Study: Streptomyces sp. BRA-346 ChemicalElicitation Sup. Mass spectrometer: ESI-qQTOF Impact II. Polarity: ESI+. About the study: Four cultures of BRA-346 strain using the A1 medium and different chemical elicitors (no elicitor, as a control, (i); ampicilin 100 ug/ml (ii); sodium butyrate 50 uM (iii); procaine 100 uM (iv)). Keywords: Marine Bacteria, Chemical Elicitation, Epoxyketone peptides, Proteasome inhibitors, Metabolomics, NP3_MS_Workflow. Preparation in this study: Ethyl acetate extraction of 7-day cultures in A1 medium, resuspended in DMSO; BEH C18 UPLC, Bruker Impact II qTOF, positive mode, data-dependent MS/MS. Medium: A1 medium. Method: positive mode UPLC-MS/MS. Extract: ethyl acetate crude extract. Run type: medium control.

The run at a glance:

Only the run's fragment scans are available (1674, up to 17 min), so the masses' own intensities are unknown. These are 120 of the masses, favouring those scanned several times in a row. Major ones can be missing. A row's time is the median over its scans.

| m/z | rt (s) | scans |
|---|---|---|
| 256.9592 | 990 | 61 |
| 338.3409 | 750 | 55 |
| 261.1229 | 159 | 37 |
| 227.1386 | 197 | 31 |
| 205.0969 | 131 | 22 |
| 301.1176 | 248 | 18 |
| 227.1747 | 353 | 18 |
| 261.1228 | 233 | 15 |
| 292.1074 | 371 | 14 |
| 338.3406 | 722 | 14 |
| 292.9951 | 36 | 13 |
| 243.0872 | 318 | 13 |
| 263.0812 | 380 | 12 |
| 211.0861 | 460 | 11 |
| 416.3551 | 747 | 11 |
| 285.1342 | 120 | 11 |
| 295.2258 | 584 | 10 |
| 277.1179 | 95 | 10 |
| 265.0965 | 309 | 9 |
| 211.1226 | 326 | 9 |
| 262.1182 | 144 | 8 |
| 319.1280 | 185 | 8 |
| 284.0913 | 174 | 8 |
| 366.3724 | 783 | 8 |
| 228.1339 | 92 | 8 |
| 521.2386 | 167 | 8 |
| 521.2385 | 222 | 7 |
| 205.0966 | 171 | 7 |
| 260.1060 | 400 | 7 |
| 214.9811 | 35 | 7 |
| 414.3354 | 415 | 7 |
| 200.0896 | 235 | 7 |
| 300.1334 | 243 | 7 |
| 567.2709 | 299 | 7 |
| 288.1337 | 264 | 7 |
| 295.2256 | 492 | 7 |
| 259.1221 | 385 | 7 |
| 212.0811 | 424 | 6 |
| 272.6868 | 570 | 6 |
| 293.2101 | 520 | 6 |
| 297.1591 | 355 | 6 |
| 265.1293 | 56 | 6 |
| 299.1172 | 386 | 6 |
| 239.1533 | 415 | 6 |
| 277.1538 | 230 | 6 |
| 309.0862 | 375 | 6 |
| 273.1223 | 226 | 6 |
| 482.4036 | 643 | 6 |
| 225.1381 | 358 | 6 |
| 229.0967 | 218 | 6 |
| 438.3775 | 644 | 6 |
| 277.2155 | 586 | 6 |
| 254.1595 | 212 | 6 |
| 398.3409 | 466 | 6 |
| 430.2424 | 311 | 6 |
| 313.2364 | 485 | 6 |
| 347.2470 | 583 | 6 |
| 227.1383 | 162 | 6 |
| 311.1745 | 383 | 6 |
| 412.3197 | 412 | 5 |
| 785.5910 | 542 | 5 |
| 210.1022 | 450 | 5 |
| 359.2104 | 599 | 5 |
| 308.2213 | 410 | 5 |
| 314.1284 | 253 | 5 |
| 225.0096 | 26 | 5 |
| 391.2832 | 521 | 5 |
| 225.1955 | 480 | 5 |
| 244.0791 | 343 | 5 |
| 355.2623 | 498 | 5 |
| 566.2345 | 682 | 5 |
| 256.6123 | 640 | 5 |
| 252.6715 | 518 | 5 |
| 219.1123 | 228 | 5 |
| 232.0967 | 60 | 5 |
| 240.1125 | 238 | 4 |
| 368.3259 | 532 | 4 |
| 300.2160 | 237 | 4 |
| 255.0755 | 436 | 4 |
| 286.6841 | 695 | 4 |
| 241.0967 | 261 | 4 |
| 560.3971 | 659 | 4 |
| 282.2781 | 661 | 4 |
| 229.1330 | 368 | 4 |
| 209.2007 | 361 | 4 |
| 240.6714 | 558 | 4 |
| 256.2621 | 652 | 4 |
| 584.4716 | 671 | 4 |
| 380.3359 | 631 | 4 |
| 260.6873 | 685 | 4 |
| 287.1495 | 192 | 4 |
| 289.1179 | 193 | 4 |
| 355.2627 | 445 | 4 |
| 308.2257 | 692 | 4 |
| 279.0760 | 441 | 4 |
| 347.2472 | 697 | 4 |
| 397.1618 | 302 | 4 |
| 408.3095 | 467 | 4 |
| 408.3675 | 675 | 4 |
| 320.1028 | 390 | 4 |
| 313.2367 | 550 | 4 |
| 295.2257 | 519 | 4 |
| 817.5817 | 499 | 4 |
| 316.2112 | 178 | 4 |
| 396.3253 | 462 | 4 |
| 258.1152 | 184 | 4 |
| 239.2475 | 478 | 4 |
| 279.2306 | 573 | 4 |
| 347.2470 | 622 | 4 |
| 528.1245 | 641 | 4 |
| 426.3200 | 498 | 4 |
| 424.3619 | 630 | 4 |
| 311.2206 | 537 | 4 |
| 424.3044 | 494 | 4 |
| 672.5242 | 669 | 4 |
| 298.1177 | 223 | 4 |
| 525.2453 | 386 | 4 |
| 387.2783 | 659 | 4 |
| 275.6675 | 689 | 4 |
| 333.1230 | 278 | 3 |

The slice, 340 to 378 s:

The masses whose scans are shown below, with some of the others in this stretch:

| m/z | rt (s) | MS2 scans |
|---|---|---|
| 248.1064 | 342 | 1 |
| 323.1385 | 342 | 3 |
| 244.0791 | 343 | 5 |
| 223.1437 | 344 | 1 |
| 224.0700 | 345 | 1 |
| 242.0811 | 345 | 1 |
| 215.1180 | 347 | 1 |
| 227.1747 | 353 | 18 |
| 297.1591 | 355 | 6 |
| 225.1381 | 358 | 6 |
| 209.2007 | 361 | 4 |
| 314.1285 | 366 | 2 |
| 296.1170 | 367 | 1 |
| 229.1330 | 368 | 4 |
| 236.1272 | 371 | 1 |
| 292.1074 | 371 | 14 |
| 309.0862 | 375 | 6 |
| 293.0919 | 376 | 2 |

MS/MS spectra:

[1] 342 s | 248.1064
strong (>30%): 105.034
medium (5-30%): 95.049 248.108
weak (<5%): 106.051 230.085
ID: The ion is C17H14NO+.
Peak assignments: 248.108 = C17H14NO+ precursor; 105.034 = C7H5O+ (C10H9N lost); 95.049 = C6H7O+ (C11H7N lost)

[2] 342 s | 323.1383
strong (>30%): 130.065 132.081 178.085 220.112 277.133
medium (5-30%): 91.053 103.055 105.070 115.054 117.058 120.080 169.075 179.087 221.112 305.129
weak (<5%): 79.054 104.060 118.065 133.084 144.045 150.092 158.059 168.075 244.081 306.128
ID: Ion C19H19N2O3+, likely [M+H]+ of C19H18N2O3; structure open.
Peak assignments: 277.133 = C18H17N2O+ (CH2O2 lost); 220.112 = C16H14N+ (C3H5NO3 lost); 178.085 = C10H12NO2+ (C9H7NO lost); 169.075 = C11H9N2+ (C8H10O3 lost); 132.081 = C9H10N+ (C10H9NO3 lost); 130.065 = C9H8N+ (C10H11NO3 lost); 120.080 = C8H10N+; 118.065 = C8H8N+; 117.058 = C8H7N+•; 115.054 = C9H7+; 105.070 = C8H9+; 91.053 = C7H7+; 79.054 = C6H7+
Chance of each structure for C19H18N2O3 [M+H]+: O=C(CNC(Cc1ccccc1)C(=O)O)c1c[nH]c2ccccc12 (in silico) 19%; not listed 81%

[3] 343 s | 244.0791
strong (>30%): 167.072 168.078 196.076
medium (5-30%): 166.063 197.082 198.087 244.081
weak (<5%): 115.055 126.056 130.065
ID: Ion C14H14NOS+, likely [M+H]+ of C14H13NOS; structure open.
Peak assignments: 244.081 = C14H14NOS+ precursor; 197.082 = C13H11NO+•; 196.076 = C13H10NO+ (CH4S lost); 167.072 = C12H9N+•; 130.065 = C9H8N+ (C5H6OS lost); 115.055 = C9H7+ (C5H7NOS lost)

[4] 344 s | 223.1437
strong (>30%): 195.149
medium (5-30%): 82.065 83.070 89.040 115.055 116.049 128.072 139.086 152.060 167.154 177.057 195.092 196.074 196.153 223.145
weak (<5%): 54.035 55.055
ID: The ion is C12H19N2O2+. Class: Carboxylic acids and derivatives.
Peak assignments: 223.145 = C12H19N2O2+ precursor; 195.149 = C11H19N2O+ (CO lost); 167.154 = C10H19N2+ (C2O2 lost); 139.086 = C7H11N2O+ (C5H8O lost); 116.049 = C8H6N+; 82.065 = C5H8N+ (C7H11NO2 lost); 55.055 = C4H7+ (C8H12N2O2 lost)

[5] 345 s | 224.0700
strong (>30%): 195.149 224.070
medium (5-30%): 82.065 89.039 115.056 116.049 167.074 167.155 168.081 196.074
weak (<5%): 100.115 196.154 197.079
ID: The ion is C14H10NO2+. This ion alone may not settle the call.

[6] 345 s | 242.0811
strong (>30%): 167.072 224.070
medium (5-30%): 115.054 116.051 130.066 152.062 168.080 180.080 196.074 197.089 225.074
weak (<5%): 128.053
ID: Ion C14H12NO3+, likely [M+H]+ of C14H11NO3; structure open.
Peak assignments: 224.070 = C14H10NO2+ (H2O lost); 180.080 = C13H10N+ (CH2O3 lost); 168.080 = C12H10N+ (C2H2O3 lost); 167.072 = C12H9N+•; 152.062 = C12H8+•; 115.054 = C9H7+ (C5H5NO3 lost)

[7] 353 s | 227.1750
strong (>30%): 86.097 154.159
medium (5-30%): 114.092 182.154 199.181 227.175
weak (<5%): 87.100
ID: The ion is C12H23N2O2+. Class: Carboxylic acids and derivatives.
Peak assignments: 227.175 = C12H23N2O2+ precursor; 199.181 = C11H23N2O+ (CO lost); 182.154 = C11H20NO+ (CH3NO lost); 154.159 = C10H20N+ (C2H3NO2 lost); 114.092 = C6H12NO+ (C6H11NO lost); 86.097 = C5H12N+ (C7H11NO2 lost)

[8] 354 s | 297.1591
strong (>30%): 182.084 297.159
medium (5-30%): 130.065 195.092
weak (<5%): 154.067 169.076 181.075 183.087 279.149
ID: Ion C18H21N2O2+, likely [M+H]+ of C18H20N2O2; structure open.
Peak assignments: 297.159 = C18H21N2O2+ precursor; 279.149 = C18H19N2O+ (H2O lost); 195.092 = C13H11N2+ (C5H10O2 lost); 182.084 = C12H10N2+•; 181.075 = C12H9N2+ (C6H12O2 lost); 130.065 = C9H8N+ (C9H13NO2 lost)
Chance of each structure for C18H20N2O2 [M+H]+: O=C(O)CCCCCCc1nccc2c1[nH]c1ccccc12 (in silico) 14%; CC1(C)COC(Cc2nccc3c2[nH]c2ccccc23)OC1 10%; not listed 76%

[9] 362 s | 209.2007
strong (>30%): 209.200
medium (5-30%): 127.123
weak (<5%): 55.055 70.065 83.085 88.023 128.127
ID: Ion C13H25N2+, likely [M+H]+ of C13H24N2; structure open.
Peak assignments: 209.200 = C13H25N2+ precursor; 127.123 = C7H15N2+ (C6H10 lost); 83.085 = C6H11+ (C7H14N2 lost); 70.065 = C4H8N+ (C9H17N lost); 55.055 = C4H7+ (C9H18N2 lost)

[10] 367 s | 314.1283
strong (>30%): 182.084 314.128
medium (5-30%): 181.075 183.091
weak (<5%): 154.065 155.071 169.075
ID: Tentatively 3-(9H-pyrido[3,4-b]indol-1-ylmethyl)-1,3-dihydroindol-2-one, O=C1Nc2ccccc2C1Cc1nccc2c1[nH]c1ccccc12 (C20H15N3O, [M+H]+).
Peak assignments: 314.128 = C20H16N3O+ precursor; 183.091 = C12H11N2+ (C8H5NO lost); 182.084 = C12H10N2+•; 181.075 = C12H9N2+ (C8H7NO lost); 169.075 = C11H9N2+ (C9H7NO lost); 154.065 = C11H8N+ (C9H8N2O lost)
Chance of each structure for C20H15N3O [M+H]+: 3-(9H-pyrido[3,4-b]indol-1-ylmethyl)-1,3-dihydroindol-2-one, O=C1Nc2ccccc2C1Cc1nccc2c1[nH]c1ccccc12 66%; not listed 34%

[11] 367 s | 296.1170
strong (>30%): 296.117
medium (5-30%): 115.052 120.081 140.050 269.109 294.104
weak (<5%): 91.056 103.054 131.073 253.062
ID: Tentative composition C20H14N3+. This ion alone may not settle the call.

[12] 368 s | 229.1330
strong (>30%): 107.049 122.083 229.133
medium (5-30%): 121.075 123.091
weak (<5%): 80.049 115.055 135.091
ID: Ion C14H17N2O+, likely [M+H]+ of C14H16N2O; structure open.
Peak assignments: 229.133 = C14H17N2O+ precursor; 135.091 = C8H11N2+ (C6H6O lost); 123.091 = C7H11N2+ (C7H6O lost); 122.083 = C7H10N2+•; 121.075 = C7H9N2+ (C7H8O lost); 107.049 = C7H7O+ (C7H10N2 lost); 80.049 = C5H6N+ (C9H11NO lost)

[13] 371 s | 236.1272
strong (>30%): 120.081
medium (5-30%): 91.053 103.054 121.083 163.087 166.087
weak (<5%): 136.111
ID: Tentatively Phe-C4:0, CCCC(=O)NC(Cc1ccccc1)C(=O)O (C13H17NO3, [M+H]+).
Peak assignments: 136.111 = C9H14N+ (C4H4O3 lost); 120.081 = C8H10N+ (C5H8O3 lost); 103.054 = C8H7+ (C5H11NO3 lost)
Chance of each structure for C13H17NO3 [M+H]+: Phe-C4:0, CCCC(=O)NC(Cc1ccccc1)C(=O)O 56%; 2-(2-methylpropanoylamino)-3-phenylpropanoic acid, CC(C)C(=O)NC(Cc1ccccc1)C(=O)O 6%; not listed 38%

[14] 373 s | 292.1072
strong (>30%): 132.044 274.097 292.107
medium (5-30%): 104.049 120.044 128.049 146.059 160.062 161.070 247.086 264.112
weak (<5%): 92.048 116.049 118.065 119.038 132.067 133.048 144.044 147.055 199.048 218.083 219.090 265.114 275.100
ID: Ion C17H14N3O2+, likely [M+H]+ of C17H13N3O2; structure open.
Peak assignments: 292.107 = C17H14N3O2+ precursor; 274.097 = C17H12N3O+ (H2O lost); 264.112 = C16H14N3O+ (CO lost); 247.086 = C16H11N2O+ (CH3NO lost); 161.070 = C9H9N2O+ (C8H5NO lost); 160.062 = C9H8N2O+•; 147.055 = C8H7N2O+ (C9H7NO lost); 146.059 = C9H8NO+ (C8H6N2O lost); 144.044 = C9H6NO+ (C8H8N2O lost); 132.044 = C8H6NO+ (C9H8N2O lost); 128.049 = C9H6N+ (C8H8N2O2 lost); 120.044 = C7H6NO+ (C10H8N2O lost); 118.065 = C8H8N+ (C9H6N2O2 lost); 116.049 = C8H6N+ (C9H8N2O2 lost); 104.049 = C7H6N+ (C10H8N2O2 lost); 92.048 = C6H6N+
Chance of each structure for C17H13N3O2 [M+H]+: O=C1Nc2ccccc2C1Cc1nc2ccccc2c(=O)[nH]1 (in silico) 13%; O=c1c2ccccc2nc2n1C1Nc3ccccc3C1(O)C2 8%; not listed 79%

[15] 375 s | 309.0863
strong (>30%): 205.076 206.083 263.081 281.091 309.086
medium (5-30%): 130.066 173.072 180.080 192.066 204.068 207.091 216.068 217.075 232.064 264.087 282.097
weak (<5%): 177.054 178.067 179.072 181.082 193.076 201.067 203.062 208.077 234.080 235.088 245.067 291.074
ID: Tentatively Flazin, O=C(O)c1cc2c([nH]c3ccccc32)c(-c2ccc(CO)o2)n1 (C17H12N2O4, [M+H]+).
Peak assignments: 309.086 = C17H13N2O4+ precursor; 281.091 = C16H13N2O3+ (CO lost); 263.081 = C16H11N2O2+ (CH2O2 lost); 217.075 = C15H9N2+ (C2H4O4 lost); 216.068 = C15H8N2+•; 207.091 = C14H11N2+ (C3H2O4 lost); 206.083 = C14H10N2+•; 205.076 = C14H9N2+ (C3H4O4 lost); 204.068 = C14H8N2+•; 193.076 = C13H9N2+ (C4H4O4 lost); 180.080 = C13H10N+ (C4H3NO4 lost); 130.066 = C9H8N+ (C8H5NO4 lost)
Chance of each structure for C17H12N2O4 [M+H]+: Flazin, O=C(O)c1cc2c([nH]c3ccccc32)c(-c2ccc(CO)o2)n1 52%; O=C1c2ncccc2-c2[nH]c(=O)c3cc(CO)c(CO)cc3c21 3%; not listed 45%

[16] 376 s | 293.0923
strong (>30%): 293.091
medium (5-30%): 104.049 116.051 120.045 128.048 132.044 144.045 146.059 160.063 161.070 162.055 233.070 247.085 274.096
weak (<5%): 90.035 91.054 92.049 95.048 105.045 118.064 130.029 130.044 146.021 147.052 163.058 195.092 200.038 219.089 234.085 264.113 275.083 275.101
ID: Ion C17H13N2O3+, likely [M+H]+ of C17H12N2O3; structure open.
Peak assignments: 293.091 = C17H13N2O3+ precursor; 247.085 = C16H11N2O+ (CH2O2 lost); 233.070 = C15H9N2O+ (C2H4O2 lost); 162.055 = C9H8NO2+ (C8H5NO lost); 161.070 = C9H9N2O+ (C8H4O2 lost); 160.063 = C9H8N2O+•; 146.059 = C9H8NO+ (C8H5NO2 lost); 144.045 = C9H6NO+ (C8H7NO2 lost); 132.044 = C8H6NO+ (C9H7NO2 lost); 120.045 = C7H6NO+ (C10H7NO2 lost); 118.064 = C8H8N+ (C9H5NO3 lost); 105.045 = C6H5N2+ (C11H8O3 lost); 104.049 = C7H6N+ (C10H7NO3 lost); 95.048 = C6H7O+ (C11H6N2O2 lost); 92.049 = C6H6N+; 91.054 = C7H7+
Chance of each structure for C17H12N2O3 [M+H]+: O=C1CC2(O)c3ccccc3N3C(=O)c4ccccc4N1C32 7%; 3-(1,2-benzoxazol-3-yl)-1-phenylpyrrolidine-2,5-dione, O=C1CC(c2noc3ccccc23)C(=O)N1c1ccccc1 5%; not listed 88%

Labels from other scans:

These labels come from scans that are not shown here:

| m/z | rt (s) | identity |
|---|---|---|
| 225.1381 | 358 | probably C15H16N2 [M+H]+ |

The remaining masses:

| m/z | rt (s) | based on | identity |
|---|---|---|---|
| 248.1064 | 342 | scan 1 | C17H14NO+ |
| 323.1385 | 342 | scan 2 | probably C19H18N2O3 [M+H]+ |
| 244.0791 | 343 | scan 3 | probably C14H13NOS [M+H]+ |
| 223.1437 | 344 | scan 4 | C12H19N2O2+ |
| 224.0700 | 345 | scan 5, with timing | probably [M+H-H2O]+ of the molecule that gives 242.0811 (C14H11NO3) |
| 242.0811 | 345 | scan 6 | probably C14H11NO3 [M+H]+ |
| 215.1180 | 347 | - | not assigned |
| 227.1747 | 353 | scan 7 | C12H23N2O2+ |
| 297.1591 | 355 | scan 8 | probably C18H20N2O2 [M+H]+ |
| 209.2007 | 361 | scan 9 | probably C13H24N2 [M+H]+ |
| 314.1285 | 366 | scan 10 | tentatively 3-(9H-pyrido[3,4-b]indol-1-ylmethyl)-1,3-dihydroindol-2-one, C20H15N3O [M+H]+ |
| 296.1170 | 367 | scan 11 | tentatively C20H14N3+ |
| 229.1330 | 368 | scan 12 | probably C14H16N2O [M+H]+ |
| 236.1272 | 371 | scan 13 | tentatively Phe-C4:0, C13H17NO3 [M+H]+ |
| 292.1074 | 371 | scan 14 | probably C17H13N3O2 [M+H]+ |
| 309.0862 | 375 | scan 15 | tentatively Flazin, C17H12N2O4 [M+H]+ |
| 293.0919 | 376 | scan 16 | probably C17H12N2O3 [M+H]+ |

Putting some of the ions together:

- At 345 s, 2 masses probably come from one molecule, C14H11NO3: 242.0811 [M+H]+ and 224.0700 [M+H-H2O]+.